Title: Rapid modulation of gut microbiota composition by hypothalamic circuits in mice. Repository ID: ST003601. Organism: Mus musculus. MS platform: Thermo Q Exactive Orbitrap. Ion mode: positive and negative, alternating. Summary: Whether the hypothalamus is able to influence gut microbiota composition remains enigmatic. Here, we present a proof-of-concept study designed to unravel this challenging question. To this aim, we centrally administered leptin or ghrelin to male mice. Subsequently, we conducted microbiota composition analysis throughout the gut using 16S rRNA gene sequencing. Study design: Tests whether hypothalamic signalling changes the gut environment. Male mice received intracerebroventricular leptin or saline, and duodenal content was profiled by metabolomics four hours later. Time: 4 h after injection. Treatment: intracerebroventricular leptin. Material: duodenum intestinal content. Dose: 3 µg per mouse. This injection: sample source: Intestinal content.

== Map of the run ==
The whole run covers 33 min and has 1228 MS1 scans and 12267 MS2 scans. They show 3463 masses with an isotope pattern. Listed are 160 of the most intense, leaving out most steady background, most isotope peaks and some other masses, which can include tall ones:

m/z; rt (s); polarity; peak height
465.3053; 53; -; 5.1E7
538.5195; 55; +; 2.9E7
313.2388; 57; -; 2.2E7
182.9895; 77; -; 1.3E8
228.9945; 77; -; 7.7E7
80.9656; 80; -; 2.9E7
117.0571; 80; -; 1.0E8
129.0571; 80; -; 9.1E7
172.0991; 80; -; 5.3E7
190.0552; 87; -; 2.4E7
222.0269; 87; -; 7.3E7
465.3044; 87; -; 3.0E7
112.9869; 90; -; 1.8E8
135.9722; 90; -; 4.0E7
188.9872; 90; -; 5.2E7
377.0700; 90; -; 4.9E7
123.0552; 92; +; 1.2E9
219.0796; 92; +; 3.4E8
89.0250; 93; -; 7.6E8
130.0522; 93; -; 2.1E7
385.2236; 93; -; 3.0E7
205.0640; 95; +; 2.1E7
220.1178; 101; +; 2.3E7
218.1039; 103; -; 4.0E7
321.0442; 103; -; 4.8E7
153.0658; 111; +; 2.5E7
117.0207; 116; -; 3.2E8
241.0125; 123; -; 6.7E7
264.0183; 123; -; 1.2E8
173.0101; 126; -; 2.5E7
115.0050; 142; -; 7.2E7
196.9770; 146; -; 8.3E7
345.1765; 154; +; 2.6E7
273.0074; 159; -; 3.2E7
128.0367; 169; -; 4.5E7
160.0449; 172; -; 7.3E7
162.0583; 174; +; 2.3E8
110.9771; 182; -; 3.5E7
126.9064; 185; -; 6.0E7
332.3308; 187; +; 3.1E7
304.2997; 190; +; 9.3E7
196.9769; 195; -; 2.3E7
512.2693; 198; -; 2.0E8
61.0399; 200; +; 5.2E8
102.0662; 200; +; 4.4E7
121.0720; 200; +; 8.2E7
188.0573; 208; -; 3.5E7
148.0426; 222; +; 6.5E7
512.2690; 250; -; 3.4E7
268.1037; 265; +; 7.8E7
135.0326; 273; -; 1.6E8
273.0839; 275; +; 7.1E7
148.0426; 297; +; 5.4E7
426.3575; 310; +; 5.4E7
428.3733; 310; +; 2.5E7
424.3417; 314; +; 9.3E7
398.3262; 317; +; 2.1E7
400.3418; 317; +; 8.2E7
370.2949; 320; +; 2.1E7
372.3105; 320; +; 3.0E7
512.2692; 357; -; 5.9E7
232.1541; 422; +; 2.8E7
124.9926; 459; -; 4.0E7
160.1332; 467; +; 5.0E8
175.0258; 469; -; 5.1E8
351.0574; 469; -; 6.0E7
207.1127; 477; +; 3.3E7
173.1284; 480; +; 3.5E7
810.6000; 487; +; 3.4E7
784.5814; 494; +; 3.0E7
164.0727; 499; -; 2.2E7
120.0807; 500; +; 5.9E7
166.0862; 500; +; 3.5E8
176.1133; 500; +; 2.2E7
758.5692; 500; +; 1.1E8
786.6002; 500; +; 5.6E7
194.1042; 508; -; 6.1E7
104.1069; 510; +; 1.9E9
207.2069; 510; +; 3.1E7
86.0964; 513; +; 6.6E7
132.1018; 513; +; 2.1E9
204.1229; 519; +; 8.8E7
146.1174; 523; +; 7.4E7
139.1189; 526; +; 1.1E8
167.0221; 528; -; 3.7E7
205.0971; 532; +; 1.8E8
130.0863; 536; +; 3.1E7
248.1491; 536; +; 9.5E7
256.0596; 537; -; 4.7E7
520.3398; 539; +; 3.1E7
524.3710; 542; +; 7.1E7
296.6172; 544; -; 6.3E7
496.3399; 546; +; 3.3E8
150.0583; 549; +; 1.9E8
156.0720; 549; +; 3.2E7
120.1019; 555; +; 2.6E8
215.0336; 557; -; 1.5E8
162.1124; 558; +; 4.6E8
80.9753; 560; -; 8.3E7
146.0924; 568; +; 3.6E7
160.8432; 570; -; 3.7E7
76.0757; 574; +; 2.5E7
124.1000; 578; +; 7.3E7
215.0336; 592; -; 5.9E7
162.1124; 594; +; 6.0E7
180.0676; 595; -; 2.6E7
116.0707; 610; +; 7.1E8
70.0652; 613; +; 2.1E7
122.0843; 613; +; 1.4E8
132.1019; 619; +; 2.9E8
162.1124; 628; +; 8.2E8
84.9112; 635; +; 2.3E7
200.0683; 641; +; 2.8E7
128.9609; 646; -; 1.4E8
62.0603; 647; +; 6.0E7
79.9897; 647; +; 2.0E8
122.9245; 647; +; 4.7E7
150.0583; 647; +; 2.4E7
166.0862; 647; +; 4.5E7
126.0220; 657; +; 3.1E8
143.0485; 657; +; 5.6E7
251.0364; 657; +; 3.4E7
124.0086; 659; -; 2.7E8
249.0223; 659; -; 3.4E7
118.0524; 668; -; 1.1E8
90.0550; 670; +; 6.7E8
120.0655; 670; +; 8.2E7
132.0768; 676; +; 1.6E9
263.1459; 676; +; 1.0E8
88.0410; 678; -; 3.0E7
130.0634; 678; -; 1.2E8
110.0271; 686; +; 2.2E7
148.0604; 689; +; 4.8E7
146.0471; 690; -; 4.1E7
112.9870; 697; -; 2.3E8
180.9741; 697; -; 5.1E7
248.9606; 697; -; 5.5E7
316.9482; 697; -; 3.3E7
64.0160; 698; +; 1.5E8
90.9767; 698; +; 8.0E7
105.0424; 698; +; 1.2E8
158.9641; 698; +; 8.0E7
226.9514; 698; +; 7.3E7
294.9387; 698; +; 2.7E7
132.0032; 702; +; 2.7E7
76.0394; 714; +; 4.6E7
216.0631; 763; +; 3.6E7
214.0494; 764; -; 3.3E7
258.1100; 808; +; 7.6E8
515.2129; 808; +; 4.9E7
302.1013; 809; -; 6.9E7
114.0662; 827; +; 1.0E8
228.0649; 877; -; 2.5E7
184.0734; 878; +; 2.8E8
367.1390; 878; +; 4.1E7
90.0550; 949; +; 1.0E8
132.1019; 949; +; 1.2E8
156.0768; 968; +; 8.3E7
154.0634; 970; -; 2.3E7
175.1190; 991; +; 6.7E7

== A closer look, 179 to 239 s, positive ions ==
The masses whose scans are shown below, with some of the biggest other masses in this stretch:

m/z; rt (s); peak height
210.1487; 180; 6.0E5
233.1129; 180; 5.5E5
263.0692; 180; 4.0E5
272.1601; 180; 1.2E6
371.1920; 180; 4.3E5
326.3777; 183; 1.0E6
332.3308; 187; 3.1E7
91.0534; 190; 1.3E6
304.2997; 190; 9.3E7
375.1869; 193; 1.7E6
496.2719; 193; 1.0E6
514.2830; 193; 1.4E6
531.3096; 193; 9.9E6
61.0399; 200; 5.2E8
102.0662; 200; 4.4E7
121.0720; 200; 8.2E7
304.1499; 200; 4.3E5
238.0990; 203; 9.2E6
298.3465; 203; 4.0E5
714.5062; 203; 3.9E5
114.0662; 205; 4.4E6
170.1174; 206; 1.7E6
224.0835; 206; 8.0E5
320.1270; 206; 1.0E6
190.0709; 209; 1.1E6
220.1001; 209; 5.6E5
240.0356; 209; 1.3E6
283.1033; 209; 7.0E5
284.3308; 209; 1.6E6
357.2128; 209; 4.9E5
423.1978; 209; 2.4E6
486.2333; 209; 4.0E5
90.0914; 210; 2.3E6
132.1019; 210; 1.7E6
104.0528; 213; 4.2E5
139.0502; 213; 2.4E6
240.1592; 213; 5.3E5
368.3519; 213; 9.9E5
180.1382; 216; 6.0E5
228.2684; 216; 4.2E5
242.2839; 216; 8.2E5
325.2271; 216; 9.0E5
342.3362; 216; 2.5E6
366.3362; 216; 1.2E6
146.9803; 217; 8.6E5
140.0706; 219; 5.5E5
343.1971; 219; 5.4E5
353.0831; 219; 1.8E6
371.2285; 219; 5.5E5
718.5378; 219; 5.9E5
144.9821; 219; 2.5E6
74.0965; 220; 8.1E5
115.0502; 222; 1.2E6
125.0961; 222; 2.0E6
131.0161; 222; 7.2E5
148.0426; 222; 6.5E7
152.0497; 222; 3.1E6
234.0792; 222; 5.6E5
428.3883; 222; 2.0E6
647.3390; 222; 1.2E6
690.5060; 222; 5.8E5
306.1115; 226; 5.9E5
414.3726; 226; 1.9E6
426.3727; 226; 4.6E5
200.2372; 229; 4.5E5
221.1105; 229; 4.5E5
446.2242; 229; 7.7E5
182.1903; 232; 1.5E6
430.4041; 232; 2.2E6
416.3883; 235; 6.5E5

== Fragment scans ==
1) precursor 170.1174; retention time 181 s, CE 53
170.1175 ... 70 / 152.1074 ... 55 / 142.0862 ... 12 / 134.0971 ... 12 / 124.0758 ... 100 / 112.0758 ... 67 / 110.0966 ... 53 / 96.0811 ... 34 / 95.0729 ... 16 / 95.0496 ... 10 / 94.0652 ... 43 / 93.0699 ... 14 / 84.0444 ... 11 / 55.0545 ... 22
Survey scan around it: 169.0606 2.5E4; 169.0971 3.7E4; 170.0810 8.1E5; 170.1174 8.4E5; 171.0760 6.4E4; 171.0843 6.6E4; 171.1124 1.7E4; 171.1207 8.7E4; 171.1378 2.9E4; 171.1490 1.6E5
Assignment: Ion C9H16NO2+, likely [M+H]+ of C9H15NO2; structure open.
Peaks:
  55.0545: C4H7+
  84.0444: C4H6NO+ loss of C5H10O
  93.0699: C7H9+ loss of C2H7NO2
  94.0652: C6H8N+ loss of C3H8O2
  95.0496: C6H7O+ loss of C3H9NO
  96.0811: C6H10N+ loss of C3H6O2
  110.0966: C7H12N+ loss of C2H4O2
  112.0758: C6H10NO+ loss of C3H6O
  124.0758: C7H10NO+ loss of C2H6O
  134.0971: C9H12N+ loss of 2 H2O
  142.0862: C7H12NO2+ loss of C2H4
  152.1074: C9H14NO+ loss of H2O
  170.1175: precursor

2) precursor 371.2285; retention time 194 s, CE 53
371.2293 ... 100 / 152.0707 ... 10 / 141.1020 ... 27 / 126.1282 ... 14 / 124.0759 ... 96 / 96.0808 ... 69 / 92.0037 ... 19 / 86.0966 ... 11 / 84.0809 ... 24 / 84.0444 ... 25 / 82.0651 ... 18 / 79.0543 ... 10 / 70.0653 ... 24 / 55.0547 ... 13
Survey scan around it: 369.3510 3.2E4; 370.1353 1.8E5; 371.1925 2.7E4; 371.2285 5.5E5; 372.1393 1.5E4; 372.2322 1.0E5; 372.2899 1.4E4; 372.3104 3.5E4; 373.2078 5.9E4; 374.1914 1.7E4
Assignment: Ion formula probably C17H31N4O5+. This spectrum alone may not be enough to confirm it.
Peaks:
  55.0547: C4H7+
  70.0653: C4H8N+
  79.0543: C6H7+
  82.0651: C5H8N+
  84.0444: C4H6NO+
  84.0809: C5H10N+
  86.0966: C5H12N+
  96.0808: C6H10N+
  124.0759: C7H10NO+
  126.1282: C8H16N+
  141.1020: C7H13N2O+
  152.0707: C8H10NO2+
  371.2293: precursor

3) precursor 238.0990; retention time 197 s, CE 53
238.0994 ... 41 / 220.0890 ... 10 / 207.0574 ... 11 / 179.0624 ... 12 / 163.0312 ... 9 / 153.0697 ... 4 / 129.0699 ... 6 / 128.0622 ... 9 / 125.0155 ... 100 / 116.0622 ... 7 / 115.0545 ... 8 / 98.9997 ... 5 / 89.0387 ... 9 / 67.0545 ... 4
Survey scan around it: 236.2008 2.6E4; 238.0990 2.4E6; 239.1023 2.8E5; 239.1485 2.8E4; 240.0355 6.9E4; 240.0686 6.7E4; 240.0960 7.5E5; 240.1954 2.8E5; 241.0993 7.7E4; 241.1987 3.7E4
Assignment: C13H16ClNO, seen as [M+H]+. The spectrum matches Ketamine, CNC1(c2ccccc2Cl)CCCCC1=O (MSI level 2). Regioisomers cannot be ruled out by MS2. Belongs to Benzenoids > Benzene and substituted derivatives.
Peaks:
  67.0545: C5H7+
  115.0545: C9H7+
  125.0155: C7H6Cl+ chlorobenzyl
  129.0699: C10H9+
  163.0312: C10H8Cl+ loss of C3H9NO
  179.0624: C11H12Cl+ loss of C2H5NO
  207.0574: C12H12ClO+ loss of CH5N
  220.0890: C13H15ClN+ loss of H2O
  238.0994: precursor

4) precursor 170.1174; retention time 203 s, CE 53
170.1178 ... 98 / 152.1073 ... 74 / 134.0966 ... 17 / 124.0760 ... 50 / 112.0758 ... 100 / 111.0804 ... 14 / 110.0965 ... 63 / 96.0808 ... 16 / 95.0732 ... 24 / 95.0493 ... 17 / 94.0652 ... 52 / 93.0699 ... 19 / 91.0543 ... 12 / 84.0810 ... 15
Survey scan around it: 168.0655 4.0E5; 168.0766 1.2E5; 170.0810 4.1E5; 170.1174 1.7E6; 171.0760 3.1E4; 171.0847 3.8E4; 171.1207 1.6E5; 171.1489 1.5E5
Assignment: Ion formula C9H16NO2+; adduct and structure open.
Peaks:
  84.0810: C5H10N+ loss of C4H6O2
  91.0543: C7H7+
  93.0699: C7H9+ loss of C2H7NO2
  94.0652: C6H8N+ loss of C3H8O2
  95.0493: C6H7O+ loss of C3H9NO
  96.0808: C6H10N+ loss of C3H6O2
  110.0965: C7H12N+ loss of C2H4O2
  111.0804: C7H11O+ loss of C2H5NO
  112.0758: C6H10NO+ loss of C3H6O
  124.0760: C7H10NO+ loss of C2H6O
  134.0966: C9H12N+ loss of 2 H2O
  152.1073: C9H14NO+ loss of H2O
  170.1178: precursor

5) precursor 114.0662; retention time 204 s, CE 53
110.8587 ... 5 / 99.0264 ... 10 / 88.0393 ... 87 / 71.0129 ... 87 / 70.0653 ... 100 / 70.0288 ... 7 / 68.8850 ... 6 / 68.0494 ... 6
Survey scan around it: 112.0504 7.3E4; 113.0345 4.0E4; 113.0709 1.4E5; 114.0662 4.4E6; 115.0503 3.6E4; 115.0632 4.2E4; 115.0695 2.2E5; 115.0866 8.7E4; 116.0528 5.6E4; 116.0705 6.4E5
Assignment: Ion C4H8N3O+, likely [M+H]+ of C4H7N3O; structure open.

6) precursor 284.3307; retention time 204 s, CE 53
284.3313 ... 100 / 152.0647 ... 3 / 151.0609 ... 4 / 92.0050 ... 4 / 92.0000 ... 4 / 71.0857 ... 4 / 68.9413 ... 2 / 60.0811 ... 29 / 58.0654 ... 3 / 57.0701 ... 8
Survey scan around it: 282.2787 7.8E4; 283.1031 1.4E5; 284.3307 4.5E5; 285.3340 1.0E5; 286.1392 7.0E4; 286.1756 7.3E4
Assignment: Ion C19H42N+, likely [M]+ of C19H42N; structure open. Class: Organonitrogen compounds.
Candidates for C19H42N [M]+, with the chance of each:
  cetrimonium, CCCCCCCCCCCCCCCC[N+](C)(C)C 17%
  not listed 83%
Peaks:
  57.0701: C4H9+
  58.0654: C3H8N+
  60.0811: C3H10N+
  71.0857: C5H11+
  284.3313: precursor

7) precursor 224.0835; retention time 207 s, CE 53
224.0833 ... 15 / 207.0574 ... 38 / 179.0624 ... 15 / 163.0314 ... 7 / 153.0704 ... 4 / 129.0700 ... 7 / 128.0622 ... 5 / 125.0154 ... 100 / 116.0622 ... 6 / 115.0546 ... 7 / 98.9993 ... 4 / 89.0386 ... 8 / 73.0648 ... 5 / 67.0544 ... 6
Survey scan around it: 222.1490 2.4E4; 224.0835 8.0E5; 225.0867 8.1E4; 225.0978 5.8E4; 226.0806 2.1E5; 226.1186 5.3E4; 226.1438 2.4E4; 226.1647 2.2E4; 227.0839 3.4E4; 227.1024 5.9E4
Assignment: C12H14ClNO, [M+H]+: Norketamine or an isomer (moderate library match). NC1(c2ccccc2Cl)CCCCC1=O. Compound class: Benzene and substituted derivatives.
Peaks:
  67.0544: C5H7+
  115.0546: C9H7+
  125.0154: C7H6Cl+ loss of C5H9NO
  129.0700: C10H9+ loss of C2H6ClNO
  163.0314: C10H8Cl+ loss of C2H7NO
  179.0624: C11H12Cl+ loss of CH3NO
  207.0574: C12H12ClO+ loss of NH3
  224.0833: precursor

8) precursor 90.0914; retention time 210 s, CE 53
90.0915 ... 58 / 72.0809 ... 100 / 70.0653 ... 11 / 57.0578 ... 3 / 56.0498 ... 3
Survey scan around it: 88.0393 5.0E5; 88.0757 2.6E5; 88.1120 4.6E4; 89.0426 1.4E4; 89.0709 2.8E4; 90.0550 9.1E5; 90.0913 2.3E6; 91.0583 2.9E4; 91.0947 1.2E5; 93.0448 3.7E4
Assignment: Ion formula C4H12NO+; adduct and structure open. Class: Organonitrogen compounds. Possibly formed in the source.
Peaks:
  72.0809: C4H10N+ loss of H2O
  90.0915: precursor

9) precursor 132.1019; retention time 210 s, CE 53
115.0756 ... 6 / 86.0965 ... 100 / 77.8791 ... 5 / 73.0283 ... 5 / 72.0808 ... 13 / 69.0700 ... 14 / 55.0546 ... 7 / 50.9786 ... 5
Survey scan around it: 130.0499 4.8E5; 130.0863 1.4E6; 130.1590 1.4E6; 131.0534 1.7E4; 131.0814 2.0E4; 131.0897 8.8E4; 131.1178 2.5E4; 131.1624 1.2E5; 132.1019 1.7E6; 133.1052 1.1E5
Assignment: Tentatively Leucine, CC(C)CC(N)C(=O)O or a related isomer (C6H13NO2, [M+H]+). Class: Carboxylic acids and derivatives.
Candidates for C6H13NO2 [M+H]+, with the chance of each:
  Leucine, CC(C)CC(N)C(=O)O 28%
  Isoleucine, CCC(C)C(N)C(=O)O 9%
  not listed 63%
Peaks:
  55.0546: C4H7+ loss of C2H7NO2
  69.0700: C5H9+ loss of CH5NO2
  72.0808: C4H10N+ loss of C2H4O2
  73.0283: C3H5O2+ loss of C3H9N
  86.0965: C5H12N+ loss of CH2O2
  115.0756: C6H11O2+ loss of NH3

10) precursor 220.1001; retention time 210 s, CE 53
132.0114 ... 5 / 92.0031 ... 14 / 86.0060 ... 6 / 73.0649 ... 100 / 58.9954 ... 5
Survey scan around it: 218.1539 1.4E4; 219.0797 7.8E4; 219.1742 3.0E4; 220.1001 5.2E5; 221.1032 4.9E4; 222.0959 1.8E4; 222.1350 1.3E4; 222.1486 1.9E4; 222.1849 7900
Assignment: Ion formula C9H18NO3S+; adduct and structure open.
Peaks:
  58.9954: C2H3S+
  73.0649: C4H9O+
  86.0060: C3H4NS+
  132.0114: C4H6NO2S+ loss of C5H12O

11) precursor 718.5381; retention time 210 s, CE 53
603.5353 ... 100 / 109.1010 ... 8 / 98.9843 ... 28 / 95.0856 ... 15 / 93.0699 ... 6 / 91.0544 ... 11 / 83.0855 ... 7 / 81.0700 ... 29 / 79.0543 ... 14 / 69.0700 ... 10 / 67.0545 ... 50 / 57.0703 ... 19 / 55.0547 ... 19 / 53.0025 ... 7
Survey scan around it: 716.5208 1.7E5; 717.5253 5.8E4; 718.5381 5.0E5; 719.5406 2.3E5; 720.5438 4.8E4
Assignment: Ion formula C39H77NO8P+; adduct and structure open.
Peaks:
  53.0025: C3HO+
  55.0547: C4H7+
  57.0703: C4H9+
  67.0545: C5H7+
  69.0700: C5H9+
  79.0543: C6H7+
  81.0700: C6H9+
  83.0855: C6H11+
  91.0544: C7H7+
  93.0699: C7H9+
  95.0856: C7H11+
  98.9843: H4O4P+
  109.1010: C8H13+

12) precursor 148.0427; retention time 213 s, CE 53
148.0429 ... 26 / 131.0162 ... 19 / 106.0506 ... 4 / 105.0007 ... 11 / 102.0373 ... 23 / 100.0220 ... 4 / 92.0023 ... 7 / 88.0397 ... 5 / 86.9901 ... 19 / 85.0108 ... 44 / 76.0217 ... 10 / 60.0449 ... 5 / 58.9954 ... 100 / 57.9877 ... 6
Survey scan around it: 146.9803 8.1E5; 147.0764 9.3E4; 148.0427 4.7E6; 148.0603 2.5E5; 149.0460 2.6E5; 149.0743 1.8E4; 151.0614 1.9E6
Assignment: Likely 2-methyl-1,3-thiazolidine-4-carboxylic acid, CC1NC(C(=O)O)CS1 (C5H9NO2S, [M+H]+). Class: Carboxylic acids and derivatives.
Candidates for C5H9NO2S [M+H]+, with the chance of each:
  2-methyl-1,3-thiazolidine-4-carboxylic acid, CC1NC(C(=O)O)CS1 71%
  not listed 29%
Peaks:
  58.9954: C2H3S+ loss of C3H7NO2
  60.0449: C2H6NO+ loss of C3H4OS
  76.0217: C2H6NS+ loss of C3H4O2
  85.0108: C4H5S+ loss of CH5NO2
  86.9901: C3H3OS+ loss of C2H7NO
  88.0397: C3H6NO2+ loss of C2H4S
  102.0373: C4H8NS+ loss of CH2O2
  105.0007: C3H5O2S+ loss of C2H5N
  131.0162: C5H7O2S+ loss of NH3
  148.0429: precursor

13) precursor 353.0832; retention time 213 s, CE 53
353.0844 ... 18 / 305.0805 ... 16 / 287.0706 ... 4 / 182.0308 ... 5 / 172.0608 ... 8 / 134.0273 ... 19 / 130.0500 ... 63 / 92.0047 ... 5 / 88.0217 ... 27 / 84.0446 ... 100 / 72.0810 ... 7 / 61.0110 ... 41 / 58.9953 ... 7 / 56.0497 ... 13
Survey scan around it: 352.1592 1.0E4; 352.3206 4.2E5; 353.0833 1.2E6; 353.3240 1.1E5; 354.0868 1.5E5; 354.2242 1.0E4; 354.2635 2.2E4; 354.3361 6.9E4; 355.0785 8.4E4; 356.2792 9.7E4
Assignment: Ion C12H21N2O6S2+, likely [M+H]+ of C12H20N2O6S2; structure open. Class: Carboxylic acids and derivatives.
Candidates for C12H20N2O6S2 [M+H]+, with the chance of each:
  CSCSCC(NC(=O)CCC(NC(C)=O)C(=O)O)C(=O)O (in silico) 17%
  not listed 83%
Peaks:
  56.0497: C3H6N+
  58.9953: C2H3S+
  61.0110: C2H5S+
  72.0810: C4H10N+
  84.0446: C4H6NO+
  88.0217: C3H6NS+
  130.0500: C5H8NO3+
  134.0273: C4H8NO2S+
  172.0608: C7H10NO4+
  182.0308: C5H12NO2S2+
  305.0805: C11H17N2O6S+ loss of CH4S
  353.0844: precursor

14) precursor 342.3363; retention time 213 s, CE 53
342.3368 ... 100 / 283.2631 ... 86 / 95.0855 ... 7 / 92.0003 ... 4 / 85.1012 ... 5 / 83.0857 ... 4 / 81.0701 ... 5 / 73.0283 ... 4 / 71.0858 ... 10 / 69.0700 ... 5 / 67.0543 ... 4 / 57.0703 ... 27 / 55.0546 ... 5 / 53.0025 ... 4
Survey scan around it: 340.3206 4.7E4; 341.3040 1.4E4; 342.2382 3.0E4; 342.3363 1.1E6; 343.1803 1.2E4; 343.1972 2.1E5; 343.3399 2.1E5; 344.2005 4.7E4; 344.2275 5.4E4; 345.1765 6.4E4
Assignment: [M]+ of C21H44NO2; probably hexadecanoylcholine, CCCCCCCCCCCCCCCC(=O)OCC[N+](C)(C)C or a near isomer.
Peaks:
  53.0025: C3HO+
  55.0546: C4H7+
  57.0703: C4H9+
  67.0543: C5H7+
  69.0700: C5H9+
  71.0858: C5H11+
  73.0283: C3H5O2+
  81.0701: C6H9+
  83.0857: C6H11+
  85.1012: C6H13+
  95.0855: C7H11+
  283.2631: C18H35O2+ loss of C3H9N
  342.3368: precursor

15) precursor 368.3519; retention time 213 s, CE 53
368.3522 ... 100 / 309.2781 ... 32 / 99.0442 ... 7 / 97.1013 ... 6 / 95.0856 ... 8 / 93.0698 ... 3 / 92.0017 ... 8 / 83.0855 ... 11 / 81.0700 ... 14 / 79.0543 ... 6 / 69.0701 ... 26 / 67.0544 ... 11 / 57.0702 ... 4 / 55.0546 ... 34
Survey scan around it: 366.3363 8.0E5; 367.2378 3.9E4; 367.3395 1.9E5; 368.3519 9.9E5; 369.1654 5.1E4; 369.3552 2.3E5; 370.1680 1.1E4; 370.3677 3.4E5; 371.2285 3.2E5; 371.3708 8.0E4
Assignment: A weak lead: FA 18:1 ester of choline, C23H46NO2, [M]+.
Peaks:
  55.0546: C4H7+
  57.0702: C4H9+
  67.0544: C5H7+
  69.0701: C5H9+
  79.0543: C6H7+
  81.0700: C6H9+
  83.0855: C6H11+
  93.0698: C7H9+
  95.0856: C7H11+
  97.1013: C7H13+
  99.0442: C5H7O2+
  368.3522: precursor

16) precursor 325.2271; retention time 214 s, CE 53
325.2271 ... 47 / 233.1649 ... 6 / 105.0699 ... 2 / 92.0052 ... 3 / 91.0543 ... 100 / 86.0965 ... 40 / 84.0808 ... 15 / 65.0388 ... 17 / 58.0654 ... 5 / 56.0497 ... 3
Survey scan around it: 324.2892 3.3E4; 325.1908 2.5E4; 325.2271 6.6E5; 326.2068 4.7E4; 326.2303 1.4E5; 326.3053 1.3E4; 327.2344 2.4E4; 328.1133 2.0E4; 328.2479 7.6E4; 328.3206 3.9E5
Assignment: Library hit: Denatonium; C21H29N2O; [M]+; CC[N+](CC)(CC(=O)Nc1c(C)cccc1C)Cc1ccccc1.
Peaks:
  56.0497: C3H6N+
  58.0654: C3H8N+
  65.0388: C5H5+
  84.0808: C5H10N+
  86.0965: C5H12N+
  91.0543: C7H7+ benzyl/tropylium
  233.1649: C14H21N2O+ loss of C7H8
  325.2271: precursor

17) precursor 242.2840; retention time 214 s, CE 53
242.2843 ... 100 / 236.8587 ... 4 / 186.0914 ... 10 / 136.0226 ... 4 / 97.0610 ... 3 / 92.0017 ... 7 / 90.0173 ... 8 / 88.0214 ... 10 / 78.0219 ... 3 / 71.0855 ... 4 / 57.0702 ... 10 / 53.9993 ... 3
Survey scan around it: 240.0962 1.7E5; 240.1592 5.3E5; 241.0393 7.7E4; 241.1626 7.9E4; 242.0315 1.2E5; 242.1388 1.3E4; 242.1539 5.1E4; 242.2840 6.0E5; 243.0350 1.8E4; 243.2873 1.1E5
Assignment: Ion formula C16H36N+; adduct and structure open.

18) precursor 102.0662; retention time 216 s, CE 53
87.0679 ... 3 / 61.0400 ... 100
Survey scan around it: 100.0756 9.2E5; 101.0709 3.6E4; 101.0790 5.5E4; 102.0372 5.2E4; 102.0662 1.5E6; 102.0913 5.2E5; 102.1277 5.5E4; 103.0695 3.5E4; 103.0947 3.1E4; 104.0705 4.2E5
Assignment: Ion formula C3H8N3O+; adduct and structure open.

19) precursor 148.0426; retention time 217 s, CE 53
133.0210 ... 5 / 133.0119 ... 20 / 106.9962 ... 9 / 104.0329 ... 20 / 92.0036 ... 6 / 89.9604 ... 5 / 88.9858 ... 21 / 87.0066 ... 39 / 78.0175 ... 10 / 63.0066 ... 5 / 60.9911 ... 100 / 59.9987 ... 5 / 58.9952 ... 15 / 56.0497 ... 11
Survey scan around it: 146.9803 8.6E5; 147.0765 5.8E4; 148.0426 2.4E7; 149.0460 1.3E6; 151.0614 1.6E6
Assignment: Ion formula C5H10NO2S+; adduct and structure open. A better scan would help confirm this. Much of the strong signal is not assigned to this ion.

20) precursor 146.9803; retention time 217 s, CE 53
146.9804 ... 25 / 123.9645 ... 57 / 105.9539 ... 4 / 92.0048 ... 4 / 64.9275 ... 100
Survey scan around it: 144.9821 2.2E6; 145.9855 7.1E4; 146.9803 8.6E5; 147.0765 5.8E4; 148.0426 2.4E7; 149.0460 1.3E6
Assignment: Likely inorganic or metal-containing ion.

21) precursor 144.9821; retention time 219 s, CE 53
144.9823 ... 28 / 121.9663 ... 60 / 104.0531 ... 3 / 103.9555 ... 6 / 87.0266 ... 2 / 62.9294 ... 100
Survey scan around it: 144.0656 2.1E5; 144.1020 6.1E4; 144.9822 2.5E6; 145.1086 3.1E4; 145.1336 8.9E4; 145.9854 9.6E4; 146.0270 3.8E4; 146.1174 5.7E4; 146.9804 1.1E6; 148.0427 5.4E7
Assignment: Likely inorganic or metal-containing ion.

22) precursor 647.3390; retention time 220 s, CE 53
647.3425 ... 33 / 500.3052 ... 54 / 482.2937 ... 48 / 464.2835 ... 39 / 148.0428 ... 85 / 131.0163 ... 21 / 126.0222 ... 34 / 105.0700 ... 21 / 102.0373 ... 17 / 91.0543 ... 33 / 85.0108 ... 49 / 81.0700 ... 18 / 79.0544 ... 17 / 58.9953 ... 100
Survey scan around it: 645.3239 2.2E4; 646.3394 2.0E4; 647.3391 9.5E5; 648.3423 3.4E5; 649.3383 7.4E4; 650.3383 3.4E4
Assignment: Small ions: 105.0700 C8H9+, 91.0543 C7H7+, 81.0700 C6H9+, 79.0544 C6H7+. Formula candidates: C31H55N2O8S2+ 0.08.

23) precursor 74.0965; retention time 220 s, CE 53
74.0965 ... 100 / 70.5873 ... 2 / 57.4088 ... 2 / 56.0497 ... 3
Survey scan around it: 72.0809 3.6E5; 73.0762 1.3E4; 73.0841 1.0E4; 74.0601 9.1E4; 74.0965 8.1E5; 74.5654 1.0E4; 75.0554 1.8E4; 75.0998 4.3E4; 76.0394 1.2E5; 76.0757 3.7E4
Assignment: Ion formula C4H12N+; adduct and structure open. A better scan would help confirm this.

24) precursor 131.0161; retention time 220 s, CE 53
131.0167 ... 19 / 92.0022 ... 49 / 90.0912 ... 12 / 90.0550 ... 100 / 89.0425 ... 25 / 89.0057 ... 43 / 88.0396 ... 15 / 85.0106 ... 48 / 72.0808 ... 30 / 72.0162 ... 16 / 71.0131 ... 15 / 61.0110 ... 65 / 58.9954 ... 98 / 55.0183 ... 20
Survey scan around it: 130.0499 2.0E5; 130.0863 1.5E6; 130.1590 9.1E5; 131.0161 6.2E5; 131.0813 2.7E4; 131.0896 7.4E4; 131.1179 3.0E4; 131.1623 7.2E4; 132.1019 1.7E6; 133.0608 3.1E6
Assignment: Appears at about the same time as scan 12, whose fragments include this mass, so it may be a piece formed before the scan. Going by this scan only: Ion formula probably C5H7O2S+.
Peaks:
  55.0183: C3H3O+ loss of C2H4OS
  58.9954: C2H3S+ loss of C3H4O2
  61.0110: C2H5S+ loss of C3H2O2
  71.0131: C3H3O2+ loss of C2H4S
  85.0106: C4H5S+ loss of CH2O2
  89.0057: C3H5OS+ loss of C2H2O
  131.0167: precursor

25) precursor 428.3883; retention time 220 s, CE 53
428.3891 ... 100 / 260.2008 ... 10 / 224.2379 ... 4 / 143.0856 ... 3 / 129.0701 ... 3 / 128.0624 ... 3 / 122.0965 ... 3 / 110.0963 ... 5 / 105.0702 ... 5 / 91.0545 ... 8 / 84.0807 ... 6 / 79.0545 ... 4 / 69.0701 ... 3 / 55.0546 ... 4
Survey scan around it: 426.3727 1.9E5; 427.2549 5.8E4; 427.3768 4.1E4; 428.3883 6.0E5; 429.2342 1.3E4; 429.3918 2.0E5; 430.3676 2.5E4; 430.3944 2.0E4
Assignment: Formula candidates: C29H50NO+ 0.89. Top candidate: [M+H]+ of C29H49NO. Under C29H50NO+: assigned product ions: 260.2008 C17H26NO+, 224.2379 C15H30N+, 143.0856 C11H11+, 129.0701 C10H9+, 122.0965 C8H12N+, 110.0963 C7H12N+, 105.0702 C8H9+, 91.0545 C7H7+, 84.0807 C5H10N+, 79.0545 C6H7+, 69.0701 C5H9+, 55.0546 C4H7+. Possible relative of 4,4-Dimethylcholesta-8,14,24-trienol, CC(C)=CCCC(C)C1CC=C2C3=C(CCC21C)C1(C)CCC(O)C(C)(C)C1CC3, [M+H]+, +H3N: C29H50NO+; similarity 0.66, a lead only.

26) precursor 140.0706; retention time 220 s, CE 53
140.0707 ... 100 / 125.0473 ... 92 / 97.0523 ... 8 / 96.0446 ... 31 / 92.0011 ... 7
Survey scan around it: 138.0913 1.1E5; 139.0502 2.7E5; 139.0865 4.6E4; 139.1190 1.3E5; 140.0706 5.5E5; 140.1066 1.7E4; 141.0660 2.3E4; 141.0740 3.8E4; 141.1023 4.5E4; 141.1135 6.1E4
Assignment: Ion C7H10NO2+, likely [M+H]+ of C7H9NO2; structure open. A better scan would help confirm this.
Peaks:
  96.0446: C5H6NO+ loss of C2H4O
  125.0473: C6H7NO2+•
  140.0707: precursor

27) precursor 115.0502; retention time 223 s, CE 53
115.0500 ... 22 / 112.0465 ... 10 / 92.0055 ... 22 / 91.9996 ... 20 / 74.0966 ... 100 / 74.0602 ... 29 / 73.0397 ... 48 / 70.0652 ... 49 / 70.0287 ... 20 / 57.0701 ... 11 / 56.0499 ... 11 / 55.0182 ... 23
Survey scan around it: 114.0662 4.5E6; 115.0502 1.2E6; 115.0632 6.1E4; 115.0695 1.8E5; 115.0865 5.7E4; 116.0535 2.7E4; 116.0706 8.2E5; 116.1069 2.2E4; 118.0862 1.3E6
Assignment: Ion formula probably C4H7N2O2+. Much of the strong signal is not assigned to this ion.

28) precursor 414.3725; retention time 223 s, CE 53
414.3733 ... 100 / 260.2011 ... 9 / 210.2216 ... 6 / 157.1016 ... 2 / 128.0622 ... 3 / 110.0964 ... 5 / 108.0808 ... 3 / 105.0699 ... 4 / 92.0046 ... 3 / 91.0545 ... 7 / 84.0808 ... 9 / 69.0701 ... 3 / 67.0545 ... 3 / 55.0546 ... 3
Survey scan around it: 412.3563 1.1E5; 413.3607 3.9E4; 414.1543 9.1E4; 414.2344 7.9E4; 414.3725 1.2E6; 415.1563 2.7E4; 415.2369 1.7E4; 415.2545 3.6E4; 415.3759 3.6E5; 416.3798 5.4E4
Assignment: Ion formula probably C28H48NO+. A better scan would help confirm this.
Peaks:
  55.0546: C4H7+
  67.0545: C5H7+
  69.0701: C5H9+
  84.0808: C5H10N+
  91.0545: C7H7+
  105.0699: C8H9+
  108.0808: C7H10N+
  110.0964: C7H12N+
  128.0622: C10H8+•
  157.1016: C12H13+
  210.2216: C14H28N+
  260.2011: C17H26NO+
  414.3733: precursor

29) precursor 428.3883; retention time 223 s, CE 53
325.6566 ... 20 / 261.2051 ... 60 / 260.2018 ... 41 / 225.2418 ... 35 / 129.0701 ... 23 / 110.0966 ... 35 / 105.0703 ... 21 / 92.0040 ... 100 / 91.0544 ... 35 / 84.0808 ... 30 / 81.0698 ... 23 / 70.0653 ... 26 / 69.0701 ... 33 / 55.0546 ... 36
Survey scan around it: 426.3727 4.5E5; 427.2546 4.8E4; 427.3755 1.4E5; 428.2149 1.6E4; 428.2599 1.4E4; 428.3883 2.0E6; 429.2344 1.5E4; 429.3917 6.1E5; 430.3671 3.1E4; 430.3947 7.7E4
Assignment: Small ions: 129.0701 C10H9+, 110.0966 C7H12N+, 105.0703 C8H9+, 91.0544 C7H7+, 84.0808 C5H10N+, 81.0698 C6H9+, 70.0653 C4H8N+, 69.0701 C5H9+, 55.0546 C4H7+.

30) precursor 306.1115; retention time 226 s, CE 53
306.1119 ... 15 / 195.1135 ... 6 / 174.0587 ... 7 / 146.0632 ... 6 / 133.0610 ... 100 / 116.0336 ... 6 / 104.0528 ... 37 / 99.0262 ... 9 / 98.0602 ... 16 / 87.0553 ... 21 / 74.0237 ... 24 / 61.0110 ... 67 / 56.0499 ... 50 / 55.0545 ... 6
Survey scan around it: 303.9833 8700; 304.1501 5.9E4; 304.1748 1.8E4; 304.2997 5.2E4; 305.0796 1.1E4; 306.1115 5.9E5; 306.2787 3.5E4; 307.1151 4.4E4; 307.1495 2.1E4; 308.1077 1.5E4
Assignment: Tentatively N(alpha)-acetyl-methionyl-asparagine, CSCCC(NC(C)=O)C(=O)NC(CC(N)=O)C(=O)O or a related isomer (C11H19N3O5S, [M+H]+). Class: Carboxylic acids and derivatives.
Peaks:
  55.0545: C4H7+
  56.0499: C3H6N+
  61.0110: C2H5S+
  74.0237: C2H4NO2+
  87.0553: C3H7N2O+
  98.0602: C5H8NO+
  99.0262: C5H7S+
  104.0528: C4H10NS+
  116.0336: C4H6NO3+
  133.0610: C4H9N2O3+
  146.0632: C6H12NOS+
  174.0587: C7H12NO2S+
  195.1135: C10H15N2O2+
  306.1119: precursor

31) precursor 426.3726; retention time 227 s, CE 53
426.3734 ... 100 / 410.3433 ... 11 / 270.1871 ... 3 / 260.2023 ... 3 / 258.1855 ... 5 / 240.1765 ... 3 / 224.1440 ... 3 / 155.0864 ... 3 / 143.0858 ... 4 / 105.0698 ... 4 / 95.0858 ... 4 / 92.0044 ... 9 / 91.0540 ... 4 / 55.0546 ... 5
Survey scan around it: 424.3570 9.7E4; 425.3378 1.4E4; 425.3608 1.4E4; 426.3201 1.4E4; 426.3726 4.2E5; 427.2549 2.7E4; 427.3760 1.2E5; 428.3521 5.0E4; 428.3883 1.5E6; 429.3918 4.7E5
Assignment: Small ions: 143.0858 C11H11+, 105.0698 C8H9+, 95.0858 C7H11+, 91.0540 C7H7+, 55.0546 C4H7+.

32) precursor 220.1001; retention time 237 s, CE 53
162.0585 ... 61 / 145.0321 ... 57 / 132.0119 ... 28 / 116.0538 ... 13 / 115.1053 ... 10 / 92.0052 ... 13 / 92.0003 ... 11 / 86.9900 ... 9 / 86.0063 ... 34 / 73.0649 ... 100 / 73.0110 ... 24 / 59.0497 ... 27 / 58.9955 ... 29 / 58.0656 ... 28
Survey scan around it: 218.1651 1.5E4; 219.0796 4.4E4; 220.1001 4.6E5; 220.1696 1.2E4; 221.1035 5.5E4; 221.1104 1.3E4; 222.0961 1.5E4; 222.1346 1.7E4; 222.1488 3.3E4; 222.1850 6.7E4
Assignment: Ion C9H18NO3S+, likely [M+H]+ of C9H17NO3S; structure open.
Candidates for C9H17NO3S [M+H]+, with the chance of each:
  C=CCSCC(NC(C)CO)C(=O)O 20%
  not listed 80%
Peaks:
  58.0656: C3H8N+
  58.9955: C2H3S+
  59.0497: C3H7O+
  73.0110: C3H5S+
  73.0649: C4H9O+
  86.0063: C3H4NS+
  86.9900: C3H3OS+
  116.0538: C5H10NS+
  132.0119: C4H6NO2S+ loss of C5H12O
  145.0321: C6H9O2S+ loss of C3H9NO
  162.0585: C6H12NO2S+ loss of C3H6O

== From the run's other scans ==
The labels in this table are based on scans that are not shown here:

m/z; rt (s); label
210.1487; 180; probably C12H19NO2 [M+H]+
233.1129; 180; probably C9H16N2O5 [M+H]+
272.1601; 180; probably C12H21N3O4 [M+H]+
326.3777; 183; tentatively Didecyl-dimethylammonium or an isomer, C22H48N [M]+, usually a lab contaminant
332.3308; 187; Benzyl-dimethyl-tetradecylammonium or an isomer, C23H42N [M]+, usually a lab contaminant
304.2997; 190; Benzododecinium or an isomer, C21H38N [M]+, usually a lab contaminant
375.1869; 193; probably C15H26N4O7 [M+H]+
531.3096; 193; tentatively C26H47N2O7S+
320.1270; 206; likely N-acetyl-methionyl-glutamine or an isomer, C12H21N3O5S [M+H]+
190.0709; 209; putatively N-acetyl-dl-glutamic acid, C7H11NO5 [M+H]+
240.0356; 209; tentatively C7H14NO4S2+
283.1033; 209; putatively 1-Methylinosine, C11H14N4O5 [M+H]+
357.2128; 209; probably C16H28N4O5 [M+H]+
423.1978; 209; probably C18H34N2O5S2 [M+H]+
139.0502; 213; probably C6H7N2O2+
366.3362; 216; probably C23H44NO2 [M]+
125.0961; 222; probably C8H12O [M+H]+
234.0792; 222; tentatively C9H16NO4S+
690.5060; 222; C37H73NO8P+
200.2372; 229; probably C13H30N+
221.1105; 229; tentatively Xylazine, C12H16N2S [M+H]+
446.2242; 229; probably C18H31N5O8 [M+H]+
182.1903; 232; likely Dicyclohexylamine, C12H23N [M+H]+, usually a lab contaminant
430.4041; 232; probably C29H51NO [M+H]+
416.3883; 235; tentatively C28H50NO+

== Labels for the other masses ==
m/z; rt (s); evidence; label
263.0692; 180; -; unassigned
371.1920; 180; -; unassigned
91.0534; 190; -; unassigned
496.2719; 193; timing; probably [M+H-H2O]+ of the molecule that gives 531.3096 (tentatively C26H43NO7S)
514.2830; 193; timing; probably [M+H]+ of the molecule that gives 531.3096 (tentatively C26H43NO7S)
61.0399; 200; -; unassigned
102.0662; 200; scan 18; C3H8N3O+
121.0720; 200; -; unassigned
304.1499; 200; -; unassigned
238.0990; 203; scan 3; putatively Ketamine, C13H16ClNO [M+H]+
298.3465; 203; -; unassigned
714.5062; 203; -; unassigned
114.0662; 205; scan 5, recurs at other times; probably C4H7N3O [M+H]+ (perhaps background, or a peak's tail)
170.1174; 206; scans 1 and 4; probably C9H15NO2 [M+H]+
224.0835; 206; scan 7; tentatively Norketamine or an isomer, C12H14ClNO [M+H]+
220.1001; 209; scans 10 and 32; probably C9H17NO3S [M+H]+
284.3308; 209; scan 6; probably C19H42N [M]+
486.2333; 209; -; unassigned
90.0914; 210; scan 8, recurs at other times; C4H12NO+ (perhaps background, or a peak's tail)
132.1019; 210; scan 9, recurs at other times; tentatively Leucine or an isomer, C6H13NO2 [M+H]+ (perhaps background, or a peak's tail)
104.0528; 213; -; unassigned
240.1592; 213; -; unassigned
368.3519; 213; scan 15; tentatively FA 18:1 ester of choline, C23H46NO2 [M]+
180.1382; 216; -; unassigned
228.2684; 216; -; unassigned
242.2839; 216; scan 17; probably C16H36N+
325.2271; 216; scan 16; putatively Denatonium, C21H29N2O [M]+, usually a lab contaminant
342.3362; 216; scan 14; likely hexadecanoylcholine or an isomer, C21H44NO2 [M]+
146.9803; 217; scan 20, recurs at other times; probably an inorganic or metal-containing ion (perhaps background, or a peak's tail)
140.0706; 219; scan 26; probably C7H9NO2 [M+H]+
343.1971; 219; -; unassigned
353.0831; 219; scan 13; probably C12H20N2O6S2 [M+H]+
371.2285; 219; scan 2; tentatively C17H31N4O5+
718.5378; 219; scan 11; C39H77NO8P+
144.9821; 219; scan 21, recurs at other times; probably an inorganic or metal-containing ion (perhaps background, or a peak's tail)
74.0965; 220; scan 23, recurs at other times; probably C4H12N+ (perhaps background, or a peak's tail)
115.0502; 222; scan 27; tentatively C4H7N2O2+ (the spectrum may be mixed)
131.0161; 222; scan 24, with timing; C5H7O2S+, probably an in-source fragment of the molecule that gives 148.0426 (likely 2-methyl-1,3-thiazolidine-4-carboxylic acid)
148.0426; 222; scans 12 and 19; likely 2-methyl-1,3-thiazolidine-4-carboxylic acid, C5H9NO2S [M+H]+
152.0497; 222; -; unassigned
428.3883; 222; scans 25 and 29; unassigned
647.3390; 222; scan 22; unassigned
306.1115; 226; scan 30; tentatively N(alpha)-acetyl-methionyl-asparagine or an isomer, C11H19N3O5S [M+H]+
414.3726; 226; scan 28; tentatively C28H48NO+
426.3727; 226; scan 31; unassigned

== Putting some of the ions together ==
- At 193 s, 3 masses probably come from one molecule, C26H43NO7S: 531.3096 [M+NH4]+, 514.2830 [M+H]+ and 496.2719 [M+H-H2O]+.
- At 222 s, 2 masses probably come from one molecule, likely 2-methyl-1,3-thiazolidine-4-carboxylic acid (C5H9NO2S): 148.0426 [M+H]+ and 131.0161 fragment.